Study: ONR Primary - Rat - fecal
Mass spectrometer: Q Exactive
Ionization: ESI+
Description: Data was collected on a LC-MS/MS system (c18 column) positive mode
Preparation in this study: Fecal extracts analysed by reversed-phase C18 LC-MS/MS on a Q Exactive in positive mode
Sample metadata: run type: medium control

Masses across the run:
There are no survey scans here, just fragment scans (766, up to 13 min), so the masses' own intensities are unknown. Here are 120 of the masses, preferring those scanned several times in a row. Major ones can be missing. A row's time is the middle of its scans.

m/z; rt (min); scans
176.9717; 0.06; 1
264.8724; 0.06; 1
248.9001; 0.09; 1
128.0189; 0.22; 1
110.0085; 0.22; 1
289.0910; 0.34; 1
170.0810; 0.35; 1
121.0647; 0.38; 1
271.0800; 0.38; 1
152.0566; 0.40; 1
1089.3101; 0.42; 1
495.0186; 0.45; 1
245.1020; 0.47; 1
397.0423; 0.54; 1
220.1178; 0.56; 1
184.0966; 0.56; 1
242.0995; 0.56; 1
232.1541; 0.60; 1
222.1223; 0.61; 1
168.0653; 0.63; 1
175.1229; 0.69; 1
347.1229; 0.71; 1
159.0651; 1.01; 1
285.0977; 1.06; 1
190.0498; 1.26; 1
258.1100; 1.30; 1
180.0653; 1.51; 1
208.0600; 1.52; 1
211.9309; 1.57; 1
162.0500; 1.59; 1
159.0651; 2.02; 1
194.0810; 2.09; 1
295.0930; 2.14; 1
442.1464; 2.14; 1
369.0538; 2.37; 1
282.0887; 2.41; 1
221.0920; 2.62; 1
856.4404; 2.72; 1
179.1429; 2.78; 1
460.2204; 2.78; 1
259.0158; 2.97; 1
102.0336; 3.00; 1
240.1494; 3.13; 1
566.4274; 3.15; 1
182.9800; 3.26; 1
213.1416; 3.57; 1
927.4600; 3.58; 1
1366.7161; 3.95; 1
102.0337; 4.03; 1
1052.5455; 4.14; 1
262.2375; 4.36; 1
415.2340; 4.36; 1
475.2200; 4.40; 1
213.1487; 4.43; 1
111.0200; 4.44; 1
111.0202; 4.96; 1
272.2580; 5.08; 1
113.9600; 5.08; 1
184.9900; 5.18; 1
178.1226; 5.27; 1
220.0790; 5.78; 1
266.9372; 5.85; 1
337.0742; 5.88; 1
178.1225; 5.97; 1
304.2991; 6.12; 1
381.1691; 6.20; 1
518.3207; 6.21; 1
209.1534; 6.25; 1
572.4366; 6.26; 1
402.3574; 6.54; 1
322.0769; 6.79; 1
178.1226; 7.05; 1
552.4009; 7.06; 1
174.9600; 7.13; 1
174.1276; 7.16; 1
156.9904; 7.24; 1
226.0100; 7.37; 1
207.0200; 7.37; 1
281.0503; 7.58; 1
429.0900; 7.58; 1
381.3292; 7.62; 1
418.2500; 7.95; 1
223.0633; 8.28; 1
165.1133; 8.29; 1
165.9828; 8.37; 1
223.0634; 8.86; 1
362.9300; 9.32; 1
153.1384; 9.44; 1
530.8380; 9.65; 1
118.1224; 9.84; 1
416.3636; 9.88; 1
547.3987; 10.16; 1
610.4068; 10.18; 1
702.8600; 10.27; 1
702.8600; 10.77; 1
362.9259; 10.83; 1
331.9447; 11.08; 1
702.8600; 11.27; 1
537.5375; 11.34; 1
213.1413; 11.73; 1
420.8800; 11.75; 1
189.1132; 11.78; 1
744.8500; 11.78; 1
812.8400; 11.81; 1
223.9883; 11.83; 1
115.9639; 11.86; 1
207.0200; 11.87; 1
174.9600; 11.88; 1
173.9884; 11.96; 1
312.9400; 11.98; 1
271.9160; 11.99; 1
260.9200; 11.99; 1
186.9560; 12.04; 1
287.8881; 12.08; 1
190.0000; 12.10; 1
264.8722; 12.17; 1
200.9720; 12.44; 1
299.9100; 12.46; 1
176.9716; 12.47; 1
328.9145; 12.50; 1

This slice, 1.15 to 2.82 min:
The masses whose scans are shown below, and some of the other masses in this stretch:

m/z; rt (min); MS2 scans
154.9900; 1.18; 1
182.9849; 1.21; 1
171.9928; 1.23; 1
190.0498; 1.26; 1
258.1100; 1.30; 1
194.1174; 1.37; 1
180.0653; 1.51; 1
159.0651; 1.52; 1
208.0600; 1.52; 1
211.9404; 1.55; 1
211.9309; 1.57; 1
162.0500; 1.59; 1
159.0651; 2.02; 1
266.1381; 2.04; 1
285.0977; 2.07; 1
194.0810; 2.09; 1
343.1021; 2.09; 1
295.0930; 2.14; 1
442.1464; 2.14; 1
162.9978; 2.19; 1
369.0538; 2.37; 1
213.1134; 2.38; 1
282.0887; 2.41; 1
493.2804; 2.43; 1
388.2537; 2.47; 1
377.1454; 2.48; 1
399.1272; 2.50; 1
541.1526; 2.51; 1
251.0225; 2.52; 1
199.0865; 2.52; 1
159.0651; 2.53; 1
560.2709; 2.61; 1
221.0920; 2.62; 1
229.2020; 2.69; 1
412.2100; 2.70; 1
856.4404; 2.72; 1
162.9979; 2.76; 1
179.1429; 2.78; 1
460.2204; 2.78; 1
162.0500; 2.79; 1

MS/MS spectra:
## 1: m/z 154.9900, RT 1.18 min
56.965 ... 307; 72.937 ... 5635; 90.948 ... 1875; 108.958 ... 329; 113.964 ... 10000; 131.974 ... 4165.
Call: Reads as inorganic or metal-containing ion. Confidence 0.80.

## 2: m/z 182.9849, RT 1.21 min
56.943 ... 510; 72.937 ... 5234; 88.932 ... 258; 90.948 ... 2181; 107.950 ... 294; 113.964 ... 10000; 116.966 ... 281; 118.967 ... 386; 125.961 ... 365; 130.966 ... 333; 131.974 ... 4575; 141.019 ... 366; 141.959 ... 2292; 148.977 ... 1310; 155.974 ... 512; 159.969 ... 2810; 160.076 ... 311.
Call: Reads as inorganic or metal-containing ion. Confidence 0.80.

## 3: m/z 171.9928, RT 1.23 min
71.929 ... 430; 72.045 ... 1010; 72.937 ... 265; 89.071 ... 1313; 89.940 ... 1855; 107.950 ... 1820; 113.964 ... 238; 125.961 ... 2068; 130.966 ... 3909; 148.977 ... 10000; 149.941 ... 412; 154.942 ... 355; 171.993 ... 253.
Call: Reads as inorganic or metal-containing ion. Confidence 0.80.

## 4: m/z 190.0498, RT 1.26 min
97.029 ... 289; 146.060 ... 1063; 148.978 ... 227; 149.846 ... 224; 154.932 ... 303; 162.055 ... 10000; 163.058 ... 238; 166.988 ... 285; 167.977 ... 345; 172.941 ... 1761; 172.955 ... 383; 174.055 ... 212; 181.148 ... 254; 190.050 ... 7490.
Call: Likely Kynurenic acid, O=C(O)c1cc(=O)c2ccccc2[nH]1 (C10H7NO3, [M+H]+). Confidence 0.72. Likely class: Quinolines and derivatives. This scan alone may not settle the call.
Chance of each structure for C10H7NO3 [M+H]+: 72% Kynurenic acid, O=C(O)c1cc(=O)c2ccccc2[nH]1 | 28% none of these
Annotated peaks: m/z 190.050 precursor | m/z 162.055 C9H8NO2+ (CO lost) | m/z 146.060 C9H8NO+ (CO2 lost)

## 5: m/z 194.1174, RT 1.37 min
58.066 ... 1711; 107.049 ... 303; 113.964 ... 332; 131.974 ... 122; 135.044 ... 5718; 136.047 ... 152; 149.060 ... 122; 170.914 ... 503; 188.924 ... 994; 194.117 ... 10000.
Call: [M]+ of C11H16NO2; best candidate, uncertain: (4-carboxyphenyl)methyl-trimethylazanium, C[N+](C)(C)Cc1ccc(C(=O)O)cc1. Confidence 0.67.
Chance of each structure for C11H16NO2 [M]+: 67% (4-carboxyphenyl)methyl-trimethylazanium, C[N+](C)(C)Cc1ccc(C(=O)O)cc1 | 3% (3-carboxyphenyl)methyl-trimethylazanium, C[N+](C)(C)Cc1cccc(C(=O)O)c1 | 30% none of these
Annotated peaks: m/z 194.117 precursor | m/z 135.044 C8H7O2+ (C3H9N lost) | m/z 107.049 C7H7O+ (C4H9NO lost) | m/z 58.066 C3H8N+

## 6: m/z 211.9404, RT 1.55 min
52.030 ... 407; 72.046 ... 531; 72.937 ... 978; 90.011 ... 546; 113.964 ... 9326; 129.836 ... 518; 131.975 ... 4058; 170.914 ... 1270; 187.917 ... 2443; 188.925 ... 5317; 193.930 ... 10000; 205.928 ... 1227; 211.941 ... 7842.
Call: Reads as inorganic or metal-containing ion. Confidence 0.80.

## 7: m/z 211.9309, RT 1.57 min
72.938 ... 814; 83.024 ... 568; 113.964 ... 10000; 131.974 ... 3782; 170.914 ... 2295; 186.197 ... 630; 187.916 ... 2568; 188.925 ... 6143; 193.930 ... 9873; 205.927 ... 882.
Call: Reads as inorganic or metal-containing ion. Confidence 0.80.

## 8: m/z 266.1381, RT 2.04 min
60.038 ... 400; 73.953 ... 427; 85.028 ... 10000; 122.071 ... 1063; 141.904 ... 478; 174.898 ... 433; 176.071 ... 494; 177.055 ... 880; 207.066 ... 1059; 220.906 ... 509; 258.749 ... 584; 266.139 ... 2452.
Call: Tentative composition C14H20NO4+. Confidence 0.72.
Annotated peaks: m/z 266.139 precursor | m/z 207.066 C11H11O4+ (C3H9N lost) | m/z 177.055 C10H9O3+ (C4H11NO lost) | m/z 176.071 C10H10NO2+ (C4H10O2 lost) | m/z 85.028 C4H5O2+

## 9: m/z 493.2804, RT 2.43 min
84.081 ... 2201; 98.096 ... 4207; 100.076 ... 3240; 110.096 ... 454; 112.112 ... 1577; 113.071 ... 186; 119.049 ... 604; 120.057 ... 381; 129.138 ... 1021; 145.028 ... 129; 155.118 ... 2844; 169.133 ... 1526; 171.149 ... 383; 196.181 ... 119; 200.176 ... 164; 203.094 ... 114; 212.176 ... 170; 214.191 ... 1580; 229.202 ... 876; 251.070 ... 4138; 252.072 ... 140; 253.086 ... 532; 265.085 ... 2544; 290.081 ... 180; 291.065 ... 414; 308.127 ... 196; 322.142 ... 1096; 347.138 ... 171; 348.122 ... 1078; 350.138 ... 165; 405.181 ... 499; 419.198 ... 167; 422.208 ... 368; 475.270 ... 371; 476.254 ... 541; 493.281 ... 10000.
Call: Tentatively O=C1C2c3cc(ccc3OC2c2ccc(O)cc2)C2CC(O)=NCCCN1CCCCNCCCN2 or a related isomer (C28H36N4O4, [M+H]+). Confidence 0.50.
Chance of each structure for C28H36N4O4 [M+H]+: 28% O=C1C2c3cc(ccc3OC2c2ccc(O)cc2)C2CC(O)=NCCCN1CCCCNCCCN2 | 17% O=C1CC2NCCCNCCCCN(CCCN1)C(=O)C=Cc1ccc(O)c(c1)Oc1ccc2cc1 | 5% O=C1CC2NCCCCNCCCN(CCCN1)C(=O)C1c3cc2ccc3OC1c1ccc(O)cc1 | 4% O=C1CC2NCCCNCCCCN(CCCN1)C(=O)C1c3c(cccc32)OC1c1ccc(O)cc1 | 46% none of these
Annotated peaks: m/z 493.281 precursor | m/z 476.254 C28H34N3O4+ (NH3 lost) | m/z 475.270 C28H35N4O3+ (H2O lost) | m/z 422.208 C24H28N3O4+ (C4H9N lost) | m/z 405.181 C24H25N2O4+ (C4H12N2 lost) | m/z 348.122 C21H18NO4+ | m/z 347.138 C21H19N2O3+ | m/z 322.142 C18H18N4O2+• | m/z 308.127 C19H18NO3+ | m/z 291.065 C18H11O4+ | m/z 290.081 C18H12NO3+ | m/z 265.085 C17H13O3+ | m/z 253.086 C16H13O3+ | m/z 251.070 C16H11O3+ | m/z 229.202 C11H25N4O+ | m/z 214.191 C11H24N3O+ | m/z 212.176 C11H22N3O+ | m/z 171.149 C9H19N2O+ | m/z 169.133 C9H17N2O+ | m/z 155.118 C8H15N2O+ | m/z 129.138 C7H17N2+ | m/z 119.049 C8H7O+ | m/z 113.071 C5H9N2O+ | m/z 112.112 C7H14N+ | m/z 110.096 C7H12N+ | m/z 100.076 C5H10NO+ | m/z 98.096 C6H12N+ | m/z 84.081 C5H10N+

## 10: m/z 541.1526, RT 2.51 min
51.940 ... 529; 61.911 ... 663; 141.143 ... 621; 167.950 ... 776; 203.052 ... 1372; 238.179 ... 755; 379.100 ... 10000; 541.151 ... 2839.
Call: Tentatively Arillatose B, COc1cc(C=CC(=O)OCC2OC(OC3(CO)OC(CO)C(O)C3O)C(O)C(O)C2O)ccc1O or a related isomer (C22H30O14, [M+Na]+). Confidence 0.61.
Chance of each structure for C22H30O14 [M+Na]+: 43% Arillatose B, COc1cc(C=CC(=O)OCC2OC(OC3(CO)OC(CO)C(O)C3O)C(O)C(O)C2O)ccc1O | 9% COc1cc(C=CC(=O)OCC2OC(CO)(OC3OC(CO)C(O)C(O)C3O)C(O)C2O)ccc1O | 4% COc1cc(C=CC(=O)OC2OC(CO)C(O)C(OC3OC(CO)C(O)C(O)C3O)C2O)ccc1O | 3% COc1cc(C=CC(=O)OC2C(O)C(CO)OC(OC3(CO)OC(CO)C(O)C3O)C2O)ccc1O | 41% none of these
Annotated peaks: m/z 541.151 precursor | m/z 379.100 C16H20NaO9+ | m/z 203.052 C6H12NaO6+

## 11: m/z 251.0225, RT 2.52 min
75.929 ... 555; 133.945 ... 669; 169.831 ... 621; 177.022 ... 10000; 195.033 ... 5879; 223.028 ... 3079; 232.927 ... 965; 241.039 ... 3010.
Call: Probably not a sample metabolite as such: calcium adduct ion, CaC10H11O5+. Confidence 0.95.

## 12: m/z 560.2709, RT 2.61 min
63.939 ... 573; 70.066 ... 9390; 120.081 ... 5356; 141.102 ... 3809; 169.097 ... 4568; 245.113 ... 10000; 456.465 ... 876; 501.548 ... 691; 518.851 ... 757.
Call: [M+H]+ of C27H37N5O8; probably CC(N)C(=O)N1CCCC1C(=O)NC(Cc1ccccc1)C(=O)N1CCCC1C(=O)NC(CCC(=O)O)C(=O)O or a near isomer. Confidence 0.76. Likely class: Polypeptides.
Annotated peaks: m/z 245.113 C10H17N2O5+ | m/z 169.097 C8H13N2O2+ | m/z 141.102 C7H13N2O+ | m/z 120.081 C8H10N+ | m/z 70.066 C4H8N+

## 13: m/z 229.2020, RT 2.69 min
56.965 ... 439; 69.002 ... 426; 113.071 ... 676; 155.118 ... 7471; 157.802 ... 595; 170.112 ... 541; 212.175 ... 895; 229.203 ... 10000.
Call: Likely formula C11H24N4O ([M+H]+, ion C11H25N4O+). This scan alone may not settle the call. Confidence 0.84.
Chance of each structure for C11H24N4O [M+H]+: 5% NCCCNCCCN1CC(CN)CC1=O | 3% CN(CCN)CC1CCC(C(=O)N(C)C)N1 | 3% 1-(3-aminopropyl)-3-[(1-methylpiperidin-4-yl)methyl]urea, CN1CCC(CNC(=O)NCCCN)CC1 | 89% none of these
Annotated peaks: m/z 229.203 precursor | m/z 155.118 C8H15N2O+ (C3H10N2 lost) | m/z 113.071 C5H9N2O+

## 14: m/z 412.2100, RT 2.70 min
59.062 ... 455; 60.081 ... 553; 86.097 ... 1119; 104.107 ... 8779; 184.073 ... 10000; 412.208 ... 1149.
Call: Tentatively the lipid LPC 9:1;O (C17H34NO8P, [M+H]+). Confidence 0.74.
Annotated peaks: m/z 412.208 precursor | m/z 184.073 C5H15NO4P+ | m/z 104.107 C5H14NO+ | m/z 86.097 C5H12N+ | m/z 60.081 C3H10N+

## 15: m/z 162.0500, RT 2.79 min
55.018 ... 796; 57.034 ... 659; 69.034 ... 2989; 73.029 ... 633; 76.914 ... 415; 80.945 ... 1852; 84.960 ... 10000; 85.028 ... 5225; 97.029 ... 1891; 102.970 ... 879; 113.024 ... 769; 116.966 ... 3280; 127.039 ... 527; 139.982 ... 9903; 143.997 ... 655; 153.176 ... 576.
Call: No confident formula. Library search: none.

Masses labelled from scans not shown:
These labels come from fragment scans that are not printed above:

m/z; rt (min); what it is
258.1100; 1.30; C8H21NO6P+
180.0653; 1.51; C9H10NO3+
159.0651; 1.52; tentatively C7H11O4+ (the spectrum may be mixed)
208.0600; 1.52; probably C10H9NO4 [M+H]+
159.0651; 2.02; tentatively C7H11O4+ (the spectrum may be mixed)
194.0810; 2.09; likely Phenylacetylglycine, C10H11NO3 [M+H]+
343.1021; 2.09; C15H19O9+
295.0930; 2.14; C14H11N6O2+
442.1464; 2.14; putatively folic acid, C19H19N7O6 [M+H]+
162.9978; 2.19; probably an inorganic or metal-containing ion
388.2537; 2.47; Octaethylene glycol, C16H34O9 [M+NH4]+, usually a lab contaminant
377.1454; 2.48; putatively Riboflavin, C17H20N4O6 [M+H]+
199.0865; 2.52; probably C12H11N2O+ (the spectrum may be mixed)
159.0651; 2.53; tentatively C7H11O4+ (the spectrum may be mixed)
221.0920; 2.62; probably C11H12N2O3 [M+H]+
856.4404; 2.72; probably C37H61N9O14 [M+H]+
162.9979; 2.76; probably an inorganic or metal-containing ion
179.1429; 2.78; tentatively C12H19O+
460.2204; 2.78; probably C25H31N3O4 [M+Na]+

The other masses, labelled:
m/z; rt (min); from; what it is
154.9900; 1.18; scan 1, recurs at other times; probably an inorganic or metal-containing ion (perhaps background, or a peak's tail)
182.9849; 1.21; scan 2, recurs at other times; probably an inorganic or metal-containing ion (perhaps background, or a peak's tail)
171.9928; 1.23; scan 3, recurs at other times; probably an inorganic or metal-containing ion (perhaps background, or a peak's tail)
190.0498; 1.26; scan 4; likely Kynurenic acid, C10H7NO3 [M+H]+
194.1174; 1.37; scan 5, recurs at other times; tentatively (4-carboxyphenyl)methyl-trimethylazanium, C11H16NO2 [M]+, usually a lab contaminant (perhaps background, or a peak's tail)
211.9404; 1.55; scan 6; probably an inorganic or metal-containing ion
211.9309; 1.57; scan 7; probably an inorganic or metal-containing ion
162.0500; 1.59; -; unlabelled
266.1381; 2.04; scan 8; tentatively C14H20NO4+
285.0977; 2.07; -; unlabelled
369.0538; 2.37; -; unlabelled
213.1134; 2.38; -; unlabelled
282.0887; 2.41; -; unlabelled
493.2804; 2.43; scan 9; tentatively O=C1C2c3cc(ccc3OC2c2ccc(O)cc2)C2CC(O)=NCCCN1CCCCNCCCN2 or an isomer, C28H36N4O4 [M+H]+
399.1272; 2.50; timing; probably [M+Na]+ of the molecule that gives 377.1454 (putatively Riboflavin)
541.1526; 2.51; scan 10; tentatively Arillatose B or an isomer, C22H30O14 [M+Na]+
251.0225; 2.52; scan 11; probably a calcium adduct ion
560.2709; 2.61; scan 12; likely CC(N)C(=O)N1CCCC1C(=O)NC(Cc1ccccc1)C(=O)N1CCCC1C(=O)NC(CCC(=O)O)C(=O)O or an isomer, C27H37N5O8 [M+H]+
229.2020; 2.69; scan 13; probably C11H24N4O [M+H]+
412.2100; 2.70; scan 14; tentatively LPC 9:1;O, C17H34NO8P [M+H]+
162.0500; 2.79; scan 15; unlabelled

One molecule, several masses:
- At 2.48 min, 2 masses probably come from one molecule, putatively Riboflavin (C17H20N4O6): 377.1454 [M+H]+ and 399.1272 [M+Na]+.